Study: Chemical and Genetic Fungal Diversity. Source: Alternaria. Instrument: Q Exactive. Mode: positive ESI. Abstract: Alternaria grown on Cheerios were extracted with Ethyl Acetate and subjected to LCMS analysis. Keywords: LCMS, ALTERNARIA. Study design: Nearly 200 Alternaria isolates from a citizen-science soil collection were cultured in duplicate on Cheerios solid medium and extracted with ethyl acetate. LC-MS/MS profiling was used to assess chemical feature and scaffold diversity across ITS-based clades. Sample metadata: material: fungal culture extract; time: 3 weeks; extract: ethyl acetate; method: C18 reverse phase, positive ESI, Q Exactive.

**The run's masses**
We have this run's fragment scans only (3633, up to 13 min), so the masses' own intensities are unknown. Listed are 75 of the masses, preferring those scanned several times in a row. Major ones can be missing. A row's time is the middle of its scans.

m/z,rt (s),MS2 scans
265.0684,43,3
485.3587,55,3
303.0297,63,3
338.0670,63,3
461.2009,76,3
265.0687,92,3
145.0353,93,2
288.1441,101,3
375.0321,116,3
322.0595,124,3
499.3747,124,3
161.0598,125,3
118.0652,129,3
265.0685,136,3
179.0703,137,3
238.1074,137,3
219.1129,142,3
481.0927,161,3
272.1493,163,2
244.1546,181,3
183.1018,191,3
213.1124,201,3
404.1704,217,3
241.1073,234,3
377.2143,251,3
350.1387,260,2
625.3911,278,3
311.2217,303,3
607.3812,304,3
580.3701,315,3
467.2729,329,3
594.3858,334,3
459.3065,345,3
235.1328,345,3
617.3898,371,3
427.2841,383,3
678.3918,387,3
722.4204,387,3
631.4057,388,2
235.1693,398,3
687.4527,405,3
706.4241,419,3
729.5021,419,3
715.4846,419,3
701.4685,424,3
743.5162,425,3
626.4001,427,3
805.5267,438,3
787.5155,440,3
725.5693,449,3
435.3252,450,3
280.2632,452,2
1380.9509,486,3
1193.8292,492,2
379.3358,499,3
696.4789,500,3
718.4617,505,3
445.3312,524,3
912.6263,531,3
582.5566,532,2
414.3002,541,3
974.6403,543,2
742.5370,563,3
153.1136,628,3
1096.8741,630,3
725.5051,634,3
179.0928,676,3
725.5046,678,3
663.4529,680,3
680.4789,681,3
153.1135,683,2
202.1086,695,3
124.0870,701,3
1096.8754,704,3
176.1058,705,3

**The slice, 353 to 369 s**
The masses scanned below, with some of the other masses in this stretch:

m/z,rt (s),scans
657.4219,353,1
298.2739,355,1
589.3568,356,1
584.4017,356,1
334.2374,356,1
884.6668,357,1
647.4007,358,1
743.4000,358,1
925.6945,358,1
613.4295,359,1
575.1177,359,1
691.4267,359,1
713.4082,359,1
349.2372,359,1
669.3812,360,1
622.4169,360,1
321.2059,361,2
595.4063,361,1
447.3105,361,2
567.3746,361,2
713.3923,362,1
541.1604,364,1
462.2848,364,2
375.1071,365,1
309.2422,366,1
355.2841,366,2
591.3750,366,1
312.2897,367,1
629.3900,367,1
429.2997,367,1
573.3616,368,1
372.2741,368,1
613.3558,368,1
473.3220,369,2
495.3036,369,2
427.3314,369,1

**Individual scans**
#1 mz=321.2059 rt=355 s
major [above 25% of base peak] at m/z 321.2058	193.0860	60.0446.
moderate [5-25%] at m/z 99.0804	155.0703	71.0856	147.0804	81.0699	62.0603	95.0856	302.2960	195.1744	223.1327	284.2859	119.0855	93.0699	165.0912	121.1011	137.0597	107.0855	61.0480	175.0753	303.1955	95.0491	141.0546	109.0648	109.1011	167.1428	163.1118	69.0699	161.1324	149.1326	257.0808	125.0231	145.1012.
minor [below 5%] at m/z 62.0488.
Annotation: Ion formula C19H29O4+; adduct and structure open. Confidence 0.98.
Assigned peaks: 321.2058 C19H29O4+ (precursor); 303.1955 C19H27O3+ (H2O lost); 223.1327 C13H19O3+ (C6H10O lost); 195.1744 C13H23O+; 193.0860 C11H13O3+; 175.0753 C11H11O2+; 167.1428 C11H19O+; 165.0912 C10H13O2+; 163.1118 C11H15O+; 161.1324 C12H17+; 155.0703 C8H11O3+; 149.1326 C11H17+; 147.0804 C10H11O+; 145.1012 C11H13+; 141.0546 C7H9O3+; 137.0597 C8H9O2+; 125.0231 C6H5O3+; 121.1011 C9H13+; 119.0855 C9H11+; 109.1011 C8H13+; 109.0648 C7H9O+; 107.0855 C8H11+; 99.0804 C6H11O+; 95.0856 C7H11+; 95.0491 C6H7O+; 93.0699 C7H9+; 81.0699 C6H9+; 71.0856 C5H11+; 69.0699 C5H9+

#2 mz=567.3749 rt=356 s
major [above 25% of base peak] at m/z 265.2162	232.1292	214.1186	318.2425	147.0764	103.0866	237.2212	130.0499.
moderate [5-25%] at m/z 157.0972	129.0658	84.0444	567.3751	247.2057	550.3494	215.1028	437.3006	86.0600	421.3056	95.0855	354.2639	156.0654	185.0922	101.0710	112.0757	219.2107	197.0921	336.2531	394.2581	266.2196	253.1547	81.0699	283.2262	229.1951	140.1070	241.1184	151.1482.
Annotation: Likely formula C29H50N4O7 ([M+H]+, ion C29H51N4O7+). Confidence 0.82. Class: Peptidomimetics.
Assigned peaks: 567.3751 C29H51N4O7+ (precursor); 550.3494 C29H48N3O7+ (NH3 lost); 437.3006 C24H41N2O5+; 421.3056 C24H41N2O4+; 394.2581 C22H36NO5+; 354.2639 C20H36NO4+; 336.2531 C20H34NO3+; 318.2425 C20H32NO2+; 283.2262 C17H31O3+; 265.2162 C17H29O2+; 253.1547 C13H21N2O3+; 247.2057 C17H27O+; 241.1184 C11H17N2O4+; 237.2212 C16H29O+; 232.1292 C9H18N3O4+; 229.1951 C17H25+; 219.2107 C16H27+; 215.1028 C9H15N2O4+; 214.1186 C9H16N3O3+; 197.0921 C9H13N2O3+; 185.0922 C8H13N2O3+; 157.0972 C7H13N2O2+; 156.0654 C7H10NO3+; 151.1482 C11H19+; 147.0764 C5H11N2O3+; 140.1070 C8H14NO+; 130.0499 C5H8NO3+; 129.0658 C5H9N2O2+; 112.0757 C6H10NO+; 103.0866 C4H11N2O+; 101.0710 C4H9N2O+; 95.0855 C7H11+; 86.0600 C4H8NO+; 84.0444 C4H6NO+; 81.0699 C6H9+

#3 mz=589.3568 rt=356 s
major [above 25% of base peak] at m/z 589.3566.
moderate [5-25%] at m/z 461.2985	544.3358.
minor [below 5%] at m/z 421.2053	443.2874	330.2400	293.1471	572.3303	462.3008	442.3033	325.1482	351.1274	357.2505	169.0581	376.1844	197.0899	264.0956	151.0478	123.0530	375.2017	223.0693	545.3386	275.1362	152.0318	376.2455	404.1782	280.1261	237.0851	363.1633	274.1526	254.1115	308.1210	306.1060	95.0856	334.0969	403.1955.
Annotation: Likely formula C29H50N4O7 ([M+Na]+, ion C29H50N4NaO7+). Confidence 0.99.
Assigned peaks: 589.3566 C29H50N4NaO7+ (precursor); 572.3303 C29H47N3NaO7+ (NH3 lost); 544.3358 C28H47N3NaO6+ (CH3NO lost); 442.3033 C24H41N3NaO3+; 421.2053 C18H30N4NaO6+; 404.1782 C18H27N3NaO6+; 376.1844 C17H27N3NaO5+; 363.1633 C15H24N4NaO5+; 351.1274 C13H20N4NaO6+; 325.1482 C12H22N4NaO5+; 293.1471 C13H22N2NaO4+; 280.1261 C11H19N3NaO4+; 274.1526 C13H21N3NaO2+; 264.0956 C10H15N3NaO4+; 254.1115 C9H17N3NaO4+; 237.0851 C9H14N2NaO4+; 223.0693 C8H12N2NaO4+; 197.0899 C7H14N2NaO3+; 169.0581 C5H10N2NaO3+; 152.0318 C5H7NNaO3+; 151.0478 C5H8N2NaO2+; 123.0530 C4H8N2NaO+

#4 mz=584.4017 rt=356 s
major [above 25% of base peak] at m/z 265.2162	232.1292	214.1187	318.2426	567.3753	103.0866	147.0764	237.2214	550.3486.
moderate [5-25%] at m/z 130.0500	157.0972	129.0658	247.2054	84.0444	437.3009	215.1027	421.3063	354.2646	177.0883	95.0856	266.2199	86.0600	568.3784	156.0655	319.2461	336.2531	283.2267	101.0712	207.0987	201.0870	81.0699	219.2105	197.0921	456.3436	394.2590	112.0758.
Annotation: Elutes with scan 3, and the two masses fit one molecule, C29H50N4O7, as [M+Na]+ there and [M+NH4]+ here. That would make the ion C29H54N5O7+.
Assigned peaks: 567.3753 C29H51N4O7+ (NH3 lost); 456.3436 C24H46N3O5+; 437.3009 C24H41N2O5+; 421.3063 C24H41N2O4+; 394.2590 C22H36NO5+; 354.2646 C20H36NO4+; 336.2531 C20H34NO3+; 318.2426 C20H32NO2+; 283.2267 C17H31O3+; 265.2162 C17H29O2+; 247.2054 C17H27O+; 237.2214 C16H29O+; 232.1292 C9H18N3O4+; 219.2105 C16H27+; 215.1027 C9H15N2O4+; 214.1187 C9H16N3O3+; 201.0870 C8H13N2O4+; 197.0921 C9H13N2O3+; 157.0972 C7H13N2O2+; 156.0655 C7H10NO3+; 147.0764 C5H11N2O3+; 130.0500 C5H8NO3+; 129.0658 C5H9N2O2+; 112.0758 C6H10NO+; 103.0866 C4H11N2O+; 101.0712 C4H9N2O+; 95.0856 C7H11+; 86.0600 C4H8NO+; 84.0444 C4H6NO+; 81.0699 C6H9+

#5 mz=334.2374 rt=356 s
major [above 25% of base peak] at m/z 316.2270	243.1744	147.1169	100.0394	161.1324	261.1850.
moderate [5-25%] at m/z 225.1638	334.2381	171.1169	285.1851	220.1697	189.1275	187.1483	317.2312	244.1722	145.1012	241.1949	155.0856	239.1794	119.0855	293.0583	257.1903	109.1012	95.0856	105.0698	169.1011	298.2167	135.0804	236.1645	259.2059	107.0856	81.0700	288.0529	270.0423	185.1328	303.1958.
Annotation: Ion formula C20H32NO3+; adduct and structure open. Confidence 0.99.
Assigned peaks: 334.2381 C20H32NO3+ (precursor); 316.2270 C20H30NO2+ (H2O lost); 303.1958 C19H27O3+ (CH5N lost); 298.2167 C20H28NO+ (2 H2O lost); 285.1851 C19H25O2+; 261.1850 C17H25O2+ (C3H7NO lost); 259.2059 C18H27O+ (C2H5NO2 lost); 257.1903 C18H25O+ (C2H7NO2 lost); 243.1744 C17H23O+ (C3H9NO2 lost); 241.1949 C18H25+ (C2H7NO3 lost); 239.1794 C18H23+; 236.1645 C14H22NO2+ (C6H10O lost); 225.1638 C17H21+; 220.1697 C14H22NO+; 189.1275 C13H17O+; 187.1483 C14H19+; 185.1328 C14H17+; 171.1169 C13H15+; 169.1011 C13H13+; 161.1324 C12H17+; 155.0856 C12H11+; 147.1169 C11H15+; 145.1012 C11H13+; 135.0804 C9H11O+; 119.0855 C9H11+; 109.1012 C8H13+; 107.0856 C8H11+; 105.0698 C8H9+; 100.0394 C4H6NO2+; 95.0856 C7H11+; 81.0700 C6H9+

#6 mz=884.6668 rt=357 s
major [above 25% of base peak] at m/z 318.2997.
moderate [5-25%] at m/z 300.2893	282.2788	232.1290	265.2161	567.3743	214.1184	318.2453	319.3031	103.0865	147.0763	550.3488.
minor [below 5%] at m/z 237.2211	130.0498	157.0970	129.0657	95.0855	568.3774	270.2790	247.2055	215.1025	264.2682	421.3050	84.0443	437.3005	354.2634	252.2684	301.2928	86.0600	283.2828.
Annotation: Low-mass fragments fit 147.0763 C5H11N2O3+, 103.0865 C4H11N2O+.

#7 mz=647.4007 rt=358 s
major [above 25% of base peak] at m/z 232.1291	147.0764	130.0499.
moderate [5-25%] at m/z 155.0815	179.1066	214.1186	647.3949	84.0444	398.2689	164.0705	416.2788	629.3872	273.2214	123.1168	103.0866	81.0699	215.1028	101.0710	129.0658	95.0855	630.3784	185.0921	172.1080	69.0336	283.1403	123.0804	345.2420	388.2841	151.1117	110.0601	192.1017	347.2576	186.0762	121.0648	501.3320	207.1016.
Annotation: Ion formula C34H55N4O8+; adduct and structure open. Confidence 0.92.
Assigned peaks: 647.3949 C34H55N4O8+ (precursor); 501.3320 C29H45N2O5+; 416.2788 C25H38NO4+; 398.2689 C25H36NO3+; 388.2841 C24H38NO3+; 347.2576 C22H35O3+; 345.2420 C22H33O3+; 283.1403 C12H19N4O4+; 273.2214 C19H29O+; 232.1291 C9H18N3O4+; 215.1028 C9H15N2O4+; 214.1186 C9H16N3O3+; 207.1016 C12H15O3+; 192.1017 C11H14NO2+; 186.0762 C8H12NO4+; 185.0921 C8H13N2O3+; 179.1066 C11H15O2+; 172.1080 C7H14N3O2+; 164.0705 C9H10NO2+; 155.0815 C7H11N2O2+; 151.1117 C10H15O+; 147.0764 C5H11N2O3+; 130.0499 C5H8NO3+; 129.0658 C5H9N2O2+; 123.1168 C9H15+; 123.0804 C8H11O+; 121.0648 C8H9O+; 110.0601 C6H8NO+; 103.0866 C4H11N2O+; 101.0710 C4H9N2O+; 95.0855 C7H11+; 84.0444 C4H6NO+; 81.0699 C6H9+; 69.0336 C4H5O+

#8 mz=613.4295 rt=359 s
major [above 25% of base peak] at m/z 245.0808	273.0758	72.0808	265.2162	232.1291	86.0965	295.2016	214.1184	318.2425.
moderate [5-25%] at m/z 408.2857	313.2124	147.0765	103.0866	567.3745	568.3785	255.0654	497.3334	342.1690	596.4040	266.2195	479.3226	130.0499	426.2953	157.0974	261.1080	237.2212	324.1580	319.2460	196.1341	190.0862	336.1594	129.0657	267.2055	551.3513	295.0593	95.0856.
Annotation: Likely formula C30H53N5O7 ([M+NH4]+, ion C30H57N6O7+). Confidence 0.75.
Assigned peaks: 596.4040 C30H54N5O7+ (NH3 lost); 567.3745 C29H51N4O7+ (CH6N2 lost); 497.3334 C25H45N4O6+; 479.3226 C25H43N4O5+; 426.2953 C22H40N3O5+; 408.2857 C22H38N3O4+; 336.1594 C21H22NO3+; 318.2425 C20H32NO2+; 295.2016 C16H27N2O3+; 295.0593 C17H11O5+; 273.0758 C15H13O5+; 265.2162 C17H29O2+; 261.1080 C10H17N2O6+; 255.0654 C15H11O4+; 245.0808 C14H13O4+; 237.2212 C16H29O+; 232.1291 C9H18N3O4+; 214.1184 C9H16N3O3+; 196.1341 C11H18NO2+; 190.0862 C11H12NO2+; 157.0974 C7H13N2O2+; 147.0765 C5H11N2O3+; 130.0499 C5H8NO3+; 129.0657 C5H9N2O2+; 103.0866 C4H11N2O+; 95.0856 C7H11+; 86.0965 C5H12N+; 72.0808 C4H10N+

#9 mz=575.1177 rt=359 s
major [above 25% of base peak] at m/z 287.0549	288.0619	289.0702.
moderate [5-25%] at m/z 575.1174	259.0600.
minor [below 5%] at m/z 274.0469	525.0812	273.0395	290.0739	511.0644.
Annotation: Tentative composition C30H23O12+. Another ion of the same compound would help confirm this. Confidence 0.70.
Assigned peaks: 575.1174 C30H23O12+ (precursor); 289.0702 C15H13O6+; 288.0619 C15H12O6+•; 287.0549 C15H11O6+; 259.0600 C14H11O5+

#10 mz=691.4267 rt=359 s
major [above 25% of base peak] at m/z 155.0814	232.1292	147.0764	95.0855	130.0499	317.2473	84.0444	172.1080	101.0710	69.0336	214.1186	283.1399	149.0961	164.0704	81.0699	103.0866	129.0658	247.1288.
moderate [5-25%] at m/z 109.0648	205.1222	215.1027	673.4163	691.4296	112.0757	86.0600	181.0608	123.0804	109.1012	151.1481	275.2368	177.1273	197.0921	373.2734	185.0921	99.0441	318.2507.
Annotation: Likely formula C36H58N4O9 ([M+H]+, ion C36H59N4O9+). Confidence 0.85.
Assigned peaks: 691.4296 C36H59N4O9+ (precursor); 673.4163 C36H57N4O8+ (H2O lost); 373.2734 C24H37O3+; 317.2473 C21H33O2+; 275.2368 C19H31O+; 247.1288 C10H19N2O5+; 232.1292 C9H18N3O4+; 215.1027 C9H15N2O4+; 214.1186 C9H16N3O3+; 205.1222 C13H17O2+; 197.0921 C9H13N2O3+; 185.0921 C8H13N2O3+; 181.0608 C8H9N2O3+; 177.1273 C12H17O+; 172.1080 C7H14N3O2+; 164.0704 C9H10NO2+; 155.0814 C7H11N2O2+; 151.1481 C11H19+; 149.0961 C10H13O+; 147.0764 C5H11N2O3+; 130.0499 C5H8NO3+; 129.0658 C5H9N2O2+; 123.0804 C8H11O+; 112.0757 C6H10NO+; 109.1012 C8H13+; 109.0648 C7H9O+; 103.0866 C4H11N2O+; 101.0710 C4H9N2O+; 99.0441 C5H7O2+; 95.0855 C7H11+; 86.0600 C4H8NO+; 84.0444 C4H6NO+; 81.0699 C6H9+; 69.0336 C4H5O+

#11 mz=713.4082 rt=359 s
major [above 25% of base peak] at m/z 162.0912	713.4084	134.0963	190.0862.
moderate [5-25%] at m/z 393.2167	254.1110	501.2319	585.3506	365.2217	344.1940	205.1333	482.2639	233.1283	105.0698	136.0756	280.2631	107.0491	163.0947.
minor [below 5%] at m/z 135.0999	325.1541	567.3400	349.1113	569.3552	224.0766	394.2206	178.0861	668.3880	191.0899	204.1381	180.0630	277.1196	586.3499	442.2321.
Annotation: Comes out with scan 10, and the two masses fit one molecule, C36H58N4O9, as [M+H]+ there and [M+Na]+ here. The ion is then C36H58N4NaO9+.
Assigned peaks: 713.4084 C36H58N4NaO9+ (precursor); 501.2319 C23H34N4NaO7+; 393.2167 C24H29N2O3+; 365.2217 C23H29N2O2+; 349.1113 C13H18N4NaO6+; 344.1940 C17H27N3NaO3+; 325.1541 C19H21N2O3+; 280.2631 C18H34NO+; 254.1110 C9H17N3NaO4+; 233.1283 C13H17N2O2+; 205.1333 C12H17N2O+; 190.0862 C11H12NO2+; 162.0912 C10H12NO+; 136.0756 C8H10NO+; 134.0963 C9H12N+; 107.0491 C7H7O+; 105.0698 C8H9+

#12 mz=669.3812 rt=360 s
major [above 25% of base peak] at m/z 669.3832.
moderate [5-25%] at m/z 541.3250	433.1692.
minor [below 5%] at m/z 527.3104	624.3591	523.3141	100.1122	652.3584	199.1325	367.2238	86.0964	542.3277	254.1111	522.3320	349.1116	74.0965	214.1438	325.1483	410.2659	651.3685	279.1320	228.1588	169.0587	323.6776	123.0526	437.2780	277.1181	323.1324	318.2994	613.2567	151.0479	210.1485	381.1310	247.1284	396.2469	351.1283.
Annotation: Tentative composition C34H54N4NaO8+. Another ion of the same compound would help confirm this. Confidence 0.72.
Assigned peaks: 669.3832 C34H54N4NaO8+ (precursor); 652.3584 C34H51N3NaO8+ (NH3 lost); 433.1692 C18H26N4NaO7+; 396.2469 C18H35N3NaO5+; 351.1283 C13H20N4NaO6+; 349.1116 C13H18N4NaO6+; 325.1483 C12H22N4NaO5+; 323.1324 C12H20N4NaO5+; 318.2994 C18H40NO3+; 279.1320 C12H20N2NaO4+; 277.1181 C14H17N2O4+; 254.1111 C9H17N3NaO4+; 247.1284 C10H19N2O5+; 228.1588 C12H22NO3+; 214.1438 C11H20NO3+; 210.1485 C12H20NO2+; 199.1325 C11H19O3+; 169.0587 C5H10N2NaO3+; 151.0479 C5H8N2NaO2+; 123.0526 C4H8N2NaO+; 100.1122 C6H14N+; 86.0964 C5H12N+; 74.0965 C4H12N+

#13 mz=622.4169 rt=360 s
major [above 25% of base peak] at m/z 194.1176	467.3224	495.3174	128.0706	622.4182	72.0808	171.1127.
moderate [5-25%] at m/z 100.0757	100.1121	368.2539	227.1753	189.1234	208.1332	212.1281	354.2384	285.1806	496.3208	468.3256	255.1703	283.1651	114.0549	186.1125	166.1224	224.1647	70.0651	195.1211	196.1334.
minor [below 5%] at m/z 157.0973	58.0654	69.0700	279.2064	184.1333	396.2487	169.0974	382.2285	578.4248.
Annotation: Likely formula C32H55N5O7 ([M+H]+, ion C32H56N5O7+). Confidence 1.00.
Assigned peaks: 622.4182 C32H56N5O7+ (precursor); 495.3174 C25H43N4O6+; 467.3224 C24H43N4O5+; 396.2487 C20H34N3O5+; 368.2539 C19H34N3O4+; 354.2384 C18H32N3O4+; 285.1806 C14H25N2O4+; 283.1651 C14H23N2O4+; 279.2064 C16H27N2O2+; 255.1703 C13H23N2O3+; 227.1753 C12H23N2O2+; 224.1647 C13H22NO2+; 212.1281 C11H18NO3+; 208.1332 C12H18NO2+; 196.1334 C11H18NO2+; 194.1176 C11H16NO2+; 189.1234 C8H17N2O3+; 186.1125 C9H16NO3+; 184.1333 C10H18NO2+; 171.1127 C8H15N2O2+; 166.1224 C10H16NO+; 157.0973 C7H13N2O2+; 128.0706 C6H10NO2+; 114.0549 C5H8NO2+; 100.1121 C6H14N+; 100.0757 C5H10NO+; 72.0808 C4H10N+; 70.0651 C4H8N+; 69.0700 C5H9+; 58.0654 C3H8N+

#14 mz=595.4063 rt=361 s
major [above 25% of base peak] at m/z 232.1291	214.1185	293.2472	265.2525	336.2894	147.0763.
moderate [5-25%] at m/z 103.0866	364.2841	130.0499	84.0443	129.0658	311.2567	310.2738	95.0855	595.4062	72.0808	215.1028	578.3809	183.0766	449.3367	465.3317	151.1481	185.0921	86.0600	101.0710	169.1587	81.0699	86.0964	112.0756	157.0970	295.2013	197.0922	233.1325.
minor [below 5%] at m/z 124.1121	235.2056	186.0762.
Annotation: Likely formula C31H54N4O7 ([M+H]+, ion C31H55N4O7+). Confidence 0.82.
Assigned peaks: 595.4062 C31H55N4O7+ (precursor); 578.3809 C31H52N3O7+ (NH3 lost); 465.3317 C26H45N2O5+; 449.3367 C26H45N2O4+; 364.2841 C22H38NO3+; 336.2894 C21H38NO2+; 310.2738 C19H36NO2+; 295.2013 C16H27N2O3+; 293.2472 C19H33O2+; 265.2525 C18H33O+; 235.2056 C16H27O+; 232.1291 C9H18N3O4+; 215.1028 C9H15N2O4+; 214.1185 C9H16N3O3+; 197.0922 C9H13N2O3+; 186.0762 C8H12NO4+; 185.0921 C8H13N2O3+; 183.0766 C8H11N2O3+; 169.1587 C11H21O+; 157.0970 C7H13N2O2+; 151.1481 C11H19+; 147.0763 C5H11N2O3+; 130.0499 C5H8NO3+; 129.0658 C5H9N2O2+; 124.1121 C8H14N+; 112.0756 C6H10NO+; 103.0866 C4H11N2O+; 101.0710 C4H9N2O+; 95.0855 C7H11+; 86.0964 C5H12N+; 86.0600 C4H8NO+; 84.0443 C4H6NO+; 81.0699 C6H9+; 72.0808 C4H10N+

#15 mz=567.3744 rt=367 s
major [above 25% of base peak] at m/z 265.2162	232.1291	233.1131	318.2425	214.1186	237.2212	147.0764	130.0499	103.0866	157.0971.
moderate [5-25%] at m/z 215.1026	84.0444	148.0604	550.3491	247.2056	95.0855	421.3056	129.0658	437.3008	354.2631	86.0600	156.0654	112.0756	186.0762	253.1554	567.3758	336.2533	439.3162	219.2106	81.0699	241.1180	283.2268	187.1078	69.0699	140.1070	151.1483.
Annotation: Likely formula C29H50N4O7 ([M+H]+, ion C29H51N4O7+). Confidence 0.82. Class: Peptidomimetics.
Assigned peaks: 567.3758 C29H51N4O7+ (precursor); 550.3491 C29H48N3O7+ (NH3 lost); 439.3162 C24H43N2O5+; 437.3008 C24H41N2O5+; 421.3056 C24H41N2O4+; 354.2631 C20H36NO4+; 336.2533 C20H34NO3+; 318.2425 C20H32NO2+; 283.2268 C17H31O3+; 265.2162 C17H29O2+; 253.1554 C13H21N2O3+; 247.2056 C17H27O+; 241.1180 C11H17N2O4+; 237.2212 C16H29O+; 233.1131 C9H17N2O5+; 232.1291 C9H18N3O4+; 219.2106 C16H27+; 215.1026 C9H15N2O4+; 214.1186 C9H16N3O3+; 187.1078 C8H15N2O3+; 186.0762 C8H12NO4+; 157.0971 C7H13N2O2+; 156.0654 C7H10NO3+; 151.1483 C11H19+; 148.0604 C5H10NO4+; 147.0764 C5H11N2O3+; 140.1070 C8H14NO+; 130.0499 C5H8NO3+; 129.0658 C5H9N2O2+; 112.0756 C6H10NO+; 103.0866 C4H11N2O+; 95.0855 C7H11+; 86.0600 C4H8NO+; 84.0444 C4H6NO+; 81.0699 C6H9+; 69.0699 C5H9+

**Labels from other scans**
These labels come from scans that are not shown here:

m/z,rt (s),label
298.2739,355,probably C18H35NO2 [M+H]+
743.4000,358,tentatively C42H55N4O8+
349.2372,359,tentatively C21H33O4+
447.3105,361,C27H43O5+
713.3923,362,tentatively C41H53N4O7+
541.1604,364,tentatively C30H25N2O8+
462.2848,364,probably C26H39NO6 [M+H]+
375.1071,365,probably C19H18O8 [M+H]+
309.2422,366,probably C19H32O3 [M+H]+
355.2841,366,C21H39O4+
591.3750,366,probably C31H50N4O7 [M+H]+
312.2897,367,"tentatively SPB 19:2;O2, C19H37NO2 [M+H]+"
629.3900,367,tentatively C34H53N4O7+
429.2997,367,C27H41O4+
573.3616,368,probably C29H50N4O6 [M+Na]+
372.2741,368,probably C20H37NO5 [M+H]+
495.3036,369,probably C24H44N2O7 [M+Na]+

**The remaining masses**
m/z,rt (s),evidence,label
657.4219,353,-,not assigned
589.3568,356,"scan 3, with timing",probably [M+Na]+ of the molecule that gives 584.4017 (C29H50N4O7)
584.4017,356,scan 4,probably C29H50N4O7 [M+NH4]+
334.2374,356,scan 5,C20H32NO3+
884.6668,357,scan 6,not assigned
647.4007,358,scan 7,C34H55N4O8+
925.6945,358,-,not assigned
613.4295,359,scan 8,probably C30H53N5O7 [M+NH4]+
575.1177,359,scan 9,tentatively C30H23O12+
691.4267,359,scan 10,probably C36H58N4O9 [M+H]+
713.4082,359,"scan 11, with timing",probably [M+Na]+ of the molecule that gives 691.4267 (C36H58N4O9)
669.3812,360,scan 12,tentatively C34H54N4NaO8+
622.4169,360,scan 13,probably C32H55N5O7 [M+H]+
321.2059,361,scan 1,C19H29O4+
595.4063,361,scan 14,probably C31H54N4O7 [M+H]+
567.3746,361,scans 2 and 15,probably C29H50N4O7 [M+H]+
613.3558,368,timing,probably [M+Na]+ of the molecule that gives 591.3750 (C31H50N4O7)
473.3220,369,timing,probably [M+H]+ of the molecule that gives 495.3036 (C24H44N2O7)
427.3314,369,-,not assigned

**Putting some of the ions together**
- At 356 s, 2 masses probably come from one molecule, C29H50N4O7: 584.4017 [M+NH4]+ and 589.3568 [M+Na]+.
- At 359 s, 2 masses probably come from one molecule, C36H58N4O9: 691.4267 [M+H]+ and 713.4082 [M+Na]+.
- At 366 s, 2 masses probably come from one molecule, C31H50N4O7: 591.3750 [M+H]+ and 613.3558 [M+Na]+.
- At 369 s, 2 masses probably come from one molecule, C24H44N2O7: 495.3036 [M+Na]+ and 473.3220 [M+H]+.